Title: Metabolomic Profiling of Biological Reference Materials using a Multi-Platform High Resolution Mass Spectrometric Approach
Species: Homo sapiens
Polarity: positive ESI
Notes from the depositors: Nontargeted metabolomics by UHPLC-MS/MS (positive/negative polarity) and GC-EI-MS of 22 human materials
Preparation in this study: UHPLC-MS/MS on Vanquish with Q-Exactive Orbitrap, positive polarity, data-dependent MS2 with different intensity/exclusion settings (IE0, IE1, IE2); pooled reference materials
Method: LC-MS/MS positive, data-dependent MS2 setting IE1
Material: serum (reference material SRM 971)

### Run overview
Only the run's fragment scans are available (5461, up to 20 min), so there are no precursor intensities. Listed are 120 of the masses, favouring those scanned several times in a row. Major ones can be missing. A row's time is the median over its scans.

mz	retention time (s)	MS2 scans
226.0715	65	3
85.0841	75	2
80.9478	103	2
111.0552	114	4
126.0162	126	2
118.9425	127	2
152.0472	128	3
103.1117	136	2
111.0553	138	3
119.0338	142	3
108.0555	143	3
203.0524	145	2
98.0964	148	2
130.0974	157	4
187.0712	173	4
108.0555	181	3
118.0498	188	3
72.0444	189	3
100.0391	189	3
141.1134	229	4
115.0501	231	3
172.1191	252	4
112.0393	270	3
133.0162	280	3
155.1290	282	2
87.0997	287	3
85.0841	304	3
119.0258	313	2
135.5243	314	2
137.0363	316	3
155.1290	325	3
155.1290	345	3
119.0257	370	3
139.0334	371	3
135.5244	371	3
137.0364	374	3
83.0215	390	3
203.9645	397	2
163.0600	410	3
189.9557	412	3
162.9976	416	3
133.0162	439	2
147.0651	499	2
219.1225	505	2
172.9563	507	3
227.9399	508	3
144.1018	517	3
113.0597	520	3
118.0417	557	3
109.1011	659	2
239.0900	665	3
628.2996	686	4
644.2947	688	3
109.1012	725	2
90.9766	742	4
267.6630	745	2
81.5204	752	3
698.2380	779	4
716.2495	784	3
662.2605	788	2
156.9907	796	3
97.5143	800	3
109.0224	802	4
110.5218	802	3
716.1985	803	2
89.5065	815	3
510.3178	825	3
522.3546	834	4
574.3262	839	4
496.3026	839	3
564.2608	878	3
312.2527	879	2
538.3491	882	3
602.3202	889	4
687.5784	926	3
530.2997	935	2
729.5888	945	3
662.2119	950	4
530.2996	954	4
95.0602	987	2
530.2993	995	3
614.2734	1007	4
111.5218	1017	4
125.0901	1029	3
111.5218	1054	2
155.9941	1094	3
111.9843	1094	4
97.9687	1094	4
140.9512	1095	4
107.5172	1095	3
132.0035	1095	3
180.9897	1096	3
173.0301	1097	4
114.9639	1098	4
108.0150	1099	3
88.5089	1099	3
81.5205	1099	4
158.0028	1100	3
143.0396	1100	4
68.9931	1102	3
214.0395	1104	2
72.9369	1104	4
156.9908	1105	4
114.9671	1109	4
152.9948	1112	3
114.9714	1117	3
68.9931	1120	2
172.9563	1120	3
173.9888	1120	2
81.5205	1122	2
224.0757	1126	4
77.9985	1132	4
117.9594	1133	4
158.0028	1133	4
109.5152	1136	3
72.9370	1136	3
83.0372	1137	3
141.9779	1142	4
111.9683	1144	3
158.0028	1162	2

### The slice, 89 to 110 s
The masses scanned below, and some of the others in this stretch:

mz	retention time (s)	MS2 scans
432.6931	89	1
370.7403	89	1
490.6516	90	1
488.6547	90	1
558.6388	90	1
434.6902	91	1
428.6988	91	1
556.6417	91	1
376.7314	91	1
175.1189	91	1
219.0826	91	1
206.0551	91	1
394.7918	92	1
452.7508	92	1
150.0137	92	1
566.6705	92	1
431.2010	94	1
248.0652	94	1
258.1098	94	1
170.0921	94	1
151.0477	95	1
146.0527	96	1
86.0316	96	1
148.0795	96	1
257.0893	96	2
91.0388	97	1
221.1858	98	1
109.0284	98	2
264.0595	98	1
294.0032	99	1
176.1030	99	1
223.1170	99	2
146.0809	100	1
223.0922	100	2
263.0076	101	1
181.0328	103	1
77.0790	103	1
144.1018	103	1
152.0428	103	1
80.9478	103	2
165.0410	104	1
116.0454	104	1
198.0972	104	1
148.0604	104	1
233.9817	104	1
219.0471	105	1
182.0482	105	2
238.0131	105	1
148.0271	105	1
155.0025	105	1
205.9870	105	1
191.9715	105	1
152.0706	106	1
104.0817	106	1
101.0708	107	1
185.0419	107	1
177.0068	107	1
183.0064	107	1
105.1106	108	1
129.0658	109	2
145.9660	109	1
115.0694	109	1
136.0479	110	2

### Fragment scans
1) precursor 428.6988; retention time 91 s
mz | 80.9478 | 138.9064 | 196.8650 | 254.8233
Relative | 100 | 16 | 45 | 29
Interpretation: Reads as inorganic or metal-containing ion.

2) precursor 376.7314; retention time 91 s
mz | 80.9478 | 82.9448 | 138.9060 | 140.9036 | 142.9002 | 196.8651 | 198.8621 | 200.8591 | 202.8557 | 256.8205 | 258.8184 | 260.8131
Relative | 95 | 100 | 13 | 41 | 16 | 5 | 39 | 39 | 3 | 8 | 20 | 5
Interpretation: Reads as inorganic or metal-containing ion.

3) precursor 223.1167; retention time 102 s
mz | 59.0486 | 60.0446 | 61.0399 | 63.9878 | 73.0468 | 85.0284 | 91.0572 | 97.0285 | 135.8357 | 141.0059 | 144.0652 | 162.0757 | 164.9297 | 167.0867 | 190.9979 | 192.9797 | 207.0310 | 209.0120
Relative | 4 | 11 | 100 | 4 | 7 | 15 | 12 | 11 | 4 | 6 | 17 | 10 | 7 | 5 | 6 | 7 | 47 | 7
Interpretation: Reads as siloxane background ion. A better scan would help confirm this.

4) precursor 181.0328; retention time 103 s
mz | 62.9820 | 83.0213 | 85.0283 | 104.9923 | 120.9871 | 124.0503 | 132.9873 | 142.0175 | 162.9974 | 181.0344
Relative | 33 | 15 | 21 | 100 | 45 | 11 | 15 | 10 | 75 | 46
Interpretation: Ion formula probably C4H6N4NaO3+. This ion alone may not settle the call.

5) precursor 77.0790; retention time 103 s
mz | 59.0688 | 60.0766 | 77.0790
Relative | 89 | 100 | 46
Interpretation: Composition C3H10NO+; not identified further. What was isolated is the M+1 isotope of that ion.

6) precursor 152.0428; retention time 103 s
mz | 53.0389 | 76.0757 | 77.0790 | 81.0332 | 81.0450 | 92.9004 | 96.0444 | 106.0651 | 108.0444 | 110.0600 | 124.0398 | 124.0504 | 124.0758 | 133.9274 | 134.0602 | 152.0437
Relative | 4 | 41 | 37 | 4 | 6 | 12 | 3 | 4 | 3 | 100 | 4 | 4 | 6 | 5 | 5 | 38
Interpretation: Fragments with one fitting formula: 81.0450 C4H5N2+.

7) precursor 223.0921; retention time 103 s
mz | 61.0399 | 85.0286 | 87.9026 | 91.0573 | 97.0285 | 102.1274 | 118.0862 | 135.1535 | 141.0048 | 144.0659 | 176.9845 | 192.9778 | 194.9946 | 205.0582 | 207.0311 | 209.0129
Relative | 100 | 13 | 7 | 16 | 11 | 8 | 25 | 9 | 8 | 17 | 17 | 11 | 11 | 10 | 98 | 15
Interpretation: [M+H]+ of C7H14N2O6; a weak lead is NC(=O)NC1OC(CO)C(O)C(O)C1O or something close to it. A better scan would help confirm this.
Chance of each structure for C7H14N2O6 [M+H]+: NC(=O)NC1OC(CO)C(O)C(O)C1O, p=0.13; other, p=0.87
Fragment ions: m/z 85.0286 C4H5O2+; m/z 97.0285 C5H5O2+; m/z 118.0862 C5H12NO2+; m/z 144.0659 C6H10NO3+ loss of CH5NO3

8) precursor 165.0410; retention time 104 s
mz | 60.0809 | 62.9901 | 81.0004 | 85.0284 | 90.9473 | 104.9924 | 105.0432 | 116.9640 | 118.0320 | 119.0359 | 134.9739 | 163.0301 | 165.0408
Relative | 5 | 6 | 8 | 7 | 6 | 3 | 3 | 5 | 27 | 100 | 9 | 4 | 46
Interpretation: Composition C5H10NO3S+; not identified further. What was isolated is the M+1 isotope of that ion.

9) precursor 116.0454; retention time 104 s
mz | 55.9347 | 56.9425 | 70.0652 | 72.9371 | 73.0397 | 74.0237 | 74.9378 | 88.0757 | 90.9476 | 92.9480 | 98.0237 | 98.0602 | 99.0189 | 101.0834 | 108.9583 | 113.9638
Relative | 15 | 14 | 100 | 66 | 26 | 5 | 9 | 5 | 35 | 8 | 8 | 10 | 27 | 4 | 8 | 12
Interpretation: C3H6N3O2+; most likely C3H5N3O2 as [M+H]+. No structure assigned. Some main peaks are unassigned, so the spectrum may be mixed.

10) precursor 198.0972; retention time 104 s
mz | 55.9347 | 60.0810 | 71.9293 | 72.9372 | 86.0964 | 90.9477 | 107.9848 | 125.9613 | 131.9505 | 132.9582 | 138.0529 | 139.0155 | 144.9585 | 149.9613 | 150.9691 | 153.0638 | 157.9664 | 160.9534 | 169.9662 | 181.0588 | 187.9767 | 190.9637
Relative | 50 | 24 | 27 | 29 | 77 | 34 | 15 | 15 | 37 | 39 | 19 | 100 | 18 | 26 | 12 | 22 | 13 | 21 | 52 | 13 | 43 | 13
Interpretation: Fragments with one fitting formula: 60.0810 C3H10N+.

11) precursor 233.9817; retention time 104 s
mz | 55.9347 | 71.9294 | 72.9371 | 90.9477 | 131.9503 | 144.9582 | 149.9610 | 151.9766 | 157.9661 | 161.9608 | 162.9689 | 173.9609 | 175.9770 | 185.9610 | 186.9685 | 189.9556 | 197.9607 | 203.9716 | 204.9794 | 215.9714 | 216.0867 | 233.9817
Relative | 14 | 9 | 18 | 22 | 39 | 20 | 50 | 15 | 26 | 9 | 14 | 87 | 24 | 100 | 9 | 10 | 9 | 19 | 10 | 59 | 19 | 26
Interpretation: Reads as inorganic or metal-containing ion.

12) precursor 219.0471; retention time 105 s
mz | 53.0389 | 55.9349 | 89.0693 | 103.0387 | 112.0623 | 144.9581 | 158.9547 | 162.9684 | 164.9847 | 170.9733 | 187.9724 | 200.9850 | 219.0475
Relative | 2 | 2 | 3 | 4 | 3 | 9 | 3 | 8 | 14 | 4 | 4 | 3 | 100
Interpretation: Reads as inorganic or metal-containing ion.

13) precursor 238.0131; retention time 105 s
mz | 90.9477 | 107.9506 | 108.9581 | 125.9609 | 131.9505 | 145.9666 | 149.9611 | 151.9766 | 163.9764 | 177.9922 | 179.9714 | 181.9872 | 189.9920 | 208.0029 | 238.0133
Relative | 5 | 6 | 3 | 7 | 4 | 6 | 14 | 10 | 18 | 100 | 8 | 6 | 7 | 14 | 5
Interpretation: Reads as inorganic or metal-containing ion.

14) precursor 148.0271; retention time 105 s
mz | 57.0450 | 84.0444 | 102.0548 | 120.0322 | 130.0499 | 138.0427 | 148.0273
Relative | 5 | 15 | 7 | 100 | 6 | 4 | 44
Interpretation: Ion formula probably C5H7KN3+. This ion alone may not settle the call.

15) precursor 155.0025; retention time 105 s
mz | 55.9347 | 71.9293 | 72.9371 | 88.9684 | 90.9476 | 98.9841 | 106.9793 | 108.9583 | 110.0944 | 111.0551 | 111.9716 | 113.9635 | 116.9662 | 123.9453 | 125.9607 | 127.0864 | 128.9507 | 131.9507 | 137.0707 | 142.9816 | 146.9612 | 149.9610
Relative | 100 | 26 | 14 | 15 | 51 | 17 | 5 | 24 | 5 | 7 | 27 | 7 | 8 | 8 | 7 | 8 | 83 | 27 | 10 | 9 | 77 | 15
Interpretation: Reads as inorganic or metal-containing ion.

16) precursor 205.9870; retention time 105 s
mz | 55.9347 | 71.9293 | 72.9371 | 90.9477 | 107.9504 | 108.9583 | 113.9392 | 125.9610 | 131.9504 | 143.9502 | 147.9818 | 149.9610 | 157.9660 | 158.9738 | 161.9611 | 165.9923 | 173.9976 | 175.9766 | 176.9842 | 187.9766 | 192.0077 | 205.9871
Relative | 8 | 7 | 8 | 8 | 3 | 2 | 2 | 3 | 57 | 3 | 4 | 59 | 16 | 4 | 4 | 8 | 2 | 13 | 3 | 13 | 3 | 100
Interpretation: Reads as inorganic or metal-containing ion.

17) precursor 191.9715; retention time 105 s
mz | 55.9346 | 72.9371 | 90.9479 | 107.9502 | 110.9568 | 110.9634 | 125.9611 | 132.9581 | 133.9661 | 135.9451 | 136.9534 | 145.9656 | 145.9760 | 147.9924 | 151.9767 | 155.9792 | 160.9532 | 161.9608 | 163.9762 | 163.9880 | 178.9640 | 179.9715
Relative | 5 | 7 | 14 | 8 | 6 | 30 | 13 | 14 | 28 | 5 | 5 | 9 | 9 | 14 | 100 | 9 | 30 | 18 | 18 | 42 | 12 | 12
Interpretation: Reads as inorganic or metal-containing ion.

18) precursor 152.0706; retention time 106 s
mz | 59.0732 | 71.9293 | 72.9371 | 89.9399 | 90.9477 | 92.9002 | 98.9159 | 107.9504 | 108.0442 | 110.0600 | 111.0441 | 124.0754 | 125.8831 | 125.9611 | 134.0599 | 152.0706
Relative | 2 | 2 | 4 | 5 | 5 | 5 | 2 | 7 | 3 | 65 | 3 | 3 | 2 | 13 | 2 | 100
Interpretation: Tentatively Acetaminophen, CC(=O)Nc1ccc(O)cc1 (C8H9NO2, [M+H]+).
Chance of each structure for C8H9NO2 [M+H]+: Acetaminophen, CC(=O)Nc1ccc(O)cc1, p=0.59; other, p=0.41
Fragment ions: m/z 108.0442 C6H6NO+ loss of C2H4O; m/z 110.0600 C6H8NO+ loss of C2H2O; m/z 111.0441 C6H7O2+ loss of C2H3N; m/z 124.0754 C7H10NO+ loss of CO; m/z 152.0706 precursor

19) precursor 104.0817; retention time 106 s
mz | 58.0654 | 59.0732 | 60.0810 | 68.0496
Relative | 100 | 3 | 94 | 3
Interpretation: C3H10N3O+; most likely C3H9N3O as [M+H]+. No structure assigned.

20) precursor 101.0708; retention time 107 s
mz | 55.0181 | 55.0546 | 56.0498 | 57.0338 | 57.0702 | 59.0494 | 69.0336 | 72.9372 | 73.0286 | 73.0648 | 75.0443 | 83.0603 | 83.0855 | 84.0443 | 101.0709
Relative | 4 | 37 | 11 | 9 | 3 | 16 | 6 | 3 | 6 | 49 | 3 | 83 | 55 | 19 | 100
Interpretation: Composition C4H9N2O+; not identified further.

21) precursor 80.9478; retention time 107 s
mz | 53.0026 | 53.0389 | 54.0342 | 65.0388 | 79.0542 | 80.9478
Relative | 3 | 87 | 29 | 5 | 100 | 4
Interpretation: No annotation.

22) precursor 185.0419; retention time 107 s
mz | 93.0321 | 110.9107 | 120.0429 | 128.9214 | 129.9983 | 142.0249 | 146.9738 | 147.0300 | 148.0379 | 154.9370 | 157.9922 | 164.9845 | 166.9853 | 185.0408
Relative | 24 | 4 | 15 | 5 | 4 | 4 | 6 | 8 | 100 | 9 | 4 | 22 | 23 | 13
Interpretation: Ion formula probably C6H10NaO5+. A better scan would help confirm this.

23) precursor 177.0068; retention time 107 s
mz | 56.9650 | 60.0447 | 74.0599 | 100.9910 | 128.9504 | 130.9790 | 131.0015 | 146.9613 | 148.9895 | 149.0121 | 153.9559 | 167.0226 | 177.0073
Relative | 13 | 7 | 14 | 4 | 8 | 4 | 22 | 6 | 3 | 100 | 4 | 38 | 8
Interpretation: Reads as metal adduct ion.

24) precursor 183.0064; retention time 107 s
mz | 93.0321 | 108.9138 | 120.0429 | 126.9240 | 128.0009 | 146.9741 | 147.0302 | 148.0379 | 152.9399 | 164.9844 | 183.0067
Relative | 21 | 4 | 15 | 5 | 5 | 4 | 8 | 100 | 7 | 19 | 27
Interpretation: Ion formula probably C6H4ClN4O+.
Fragment ions: m/z 93.0321 C4H3N3+•; m/z 120.0429 C5H4N4+•; m/z 128.0009 C4H3ClN3+ loss of C2HNO; m/z 148.0379 C6H4N4O+•; m/z 183.0067 precursor

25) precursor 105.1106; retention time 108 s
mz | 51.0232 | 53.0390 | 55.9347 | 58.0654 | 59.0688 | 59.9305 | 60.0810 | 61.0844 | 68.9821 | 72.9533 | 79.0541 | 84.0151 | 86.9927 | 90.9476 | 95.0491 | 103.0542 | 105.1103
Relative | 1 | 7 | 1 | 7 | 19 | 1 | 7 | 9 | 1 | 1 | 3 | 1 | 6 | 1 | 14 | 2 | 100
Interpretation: Neutral losses: C2H6O to 59.0688.

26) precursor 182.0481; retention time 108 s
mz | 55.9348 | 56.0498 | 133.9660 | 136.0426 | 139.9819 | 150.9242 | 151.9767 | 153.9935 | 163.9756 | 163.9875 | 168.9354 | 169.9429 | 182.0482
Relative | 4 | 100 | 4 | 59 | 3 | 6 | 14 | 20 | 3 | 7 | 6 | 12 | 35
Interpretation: Likely methionine sulfone, CS(=O)(=O)CCC(N)C(=O)O (C5H11NO4S, [M+H]+). Likely class: Carboxylic acids and derivatives.
Chance of each structure for C5H11NO4S [M+H]+: methionine sulfone, CS(=O)(=O)CCC(N)C(=O)O, p=0.71; other, p=0.29
Fragment ions: m/z 56.0498 C3H6N+; m/z 136.0426 C4H10NO2S+ loss of CH2O2; m/z 182.0482 precursor

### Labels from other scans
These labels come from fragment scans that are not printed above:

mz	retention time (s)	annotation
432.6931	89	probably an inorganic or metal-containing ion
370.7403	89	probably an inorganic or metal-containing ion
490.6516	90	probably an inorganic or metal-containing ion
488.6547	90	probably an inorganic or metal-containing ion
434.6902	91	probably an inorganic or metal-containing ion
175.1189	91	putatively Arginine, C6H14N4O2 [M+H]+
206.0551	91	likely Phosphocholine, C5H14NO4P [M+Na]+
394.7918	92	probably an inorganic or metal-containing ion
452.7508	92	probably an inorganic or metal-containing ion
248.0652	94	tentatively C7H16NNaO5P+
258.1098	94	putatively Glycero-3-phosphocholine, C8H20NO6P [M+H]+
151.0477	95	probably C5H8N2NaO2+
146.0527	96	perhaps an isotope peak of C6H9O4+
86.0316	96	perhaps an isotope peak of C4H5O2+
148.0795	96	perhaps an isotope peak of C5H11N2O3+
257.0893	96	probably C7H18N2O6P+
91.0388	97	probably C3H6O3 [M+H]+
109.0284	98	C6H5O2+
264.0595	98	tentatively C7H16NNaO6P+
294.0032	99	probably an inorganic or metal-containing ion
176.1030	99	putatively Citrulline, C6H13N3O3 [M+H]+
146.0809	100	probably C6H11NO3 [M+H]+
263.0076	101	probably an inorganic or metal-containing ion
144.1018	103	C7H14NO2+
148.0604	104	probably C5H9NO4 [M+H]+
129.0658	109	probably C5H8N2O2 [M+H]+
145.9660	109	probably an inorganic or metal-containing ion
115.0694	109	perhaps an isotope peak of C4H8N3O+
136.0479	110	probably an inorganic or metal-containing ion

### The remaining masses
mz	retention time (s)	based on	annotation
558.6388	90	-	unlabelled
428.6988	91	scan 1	probably an inorganic or metal-containing ion
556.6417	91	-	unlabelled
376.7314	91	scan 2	probably an inorganic or metal-containing ion
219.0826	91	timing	probably [M+2Na-H]+ of the molecule that gives 175.1189 (putatively Arginine)
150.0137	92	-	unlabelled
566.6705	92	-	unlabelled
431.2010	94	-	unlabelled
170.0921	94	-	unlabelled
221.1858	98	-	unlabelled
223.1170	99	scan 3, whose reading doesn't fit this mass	unlabelled
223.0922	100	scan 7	tentatively NC(=O)NC1OC(CO)C(O)C(O)C1O or an isomer, C7H14N2O6 [M+H]+
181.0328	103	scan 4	tentatively C4H6N4NaO3+
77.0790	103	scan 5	perhaps an isotope peak of C3H10NO+
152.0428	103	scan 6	unlabelled
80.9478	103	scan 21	unlabelled
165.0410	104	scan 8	perhaps an isotope peak of C5H10NO3S+
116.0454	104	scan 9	probably C3H5N3O2 [M+H]+ (the spectrum may be mixed)
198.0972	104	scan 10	unlabelled
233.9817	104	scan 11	probably an inorganic or metal-containing ion
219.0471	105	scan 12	probably an inorganic or metal-containing ion
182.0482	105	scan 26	likely methionine sulfone, C5H11NO4S [M+H]+
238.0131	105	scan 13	probably an inorganic or metal-containing ion
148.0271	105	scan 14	tentatively C5H7KN3+
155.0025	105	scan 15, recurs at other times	probably an inorganic or metal-containing ion (perhaps background, or a peak's tail)
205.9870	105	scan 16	probably an inorganic or metal-containing ion
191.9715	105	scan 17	probably an inorganic or metal-containing ion
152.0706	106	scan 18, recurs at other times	tentatively Acetaminophen, C8H9NO2 [M+H]+ (perhaps background, or a peak's tail)
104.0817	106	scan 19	probably C3H9N3O [M+H]+
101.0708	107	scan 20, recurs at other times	probably C4H9N2O+ (perhaps background, or a peak's tail)
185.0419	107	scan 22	tentatively C6H10NaO5+
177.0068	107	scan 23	probably a metal adduct ion
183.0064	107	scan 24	tentatively C6H4ClN4O+
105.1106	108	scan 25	unlabelled

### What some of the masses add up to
- At 91 s, 2 masses probably come from one molecule, putatively Arginine (C6H14N4O2): 175.1189 [M+H]+ and 219.0826 [M+2Na-H]+.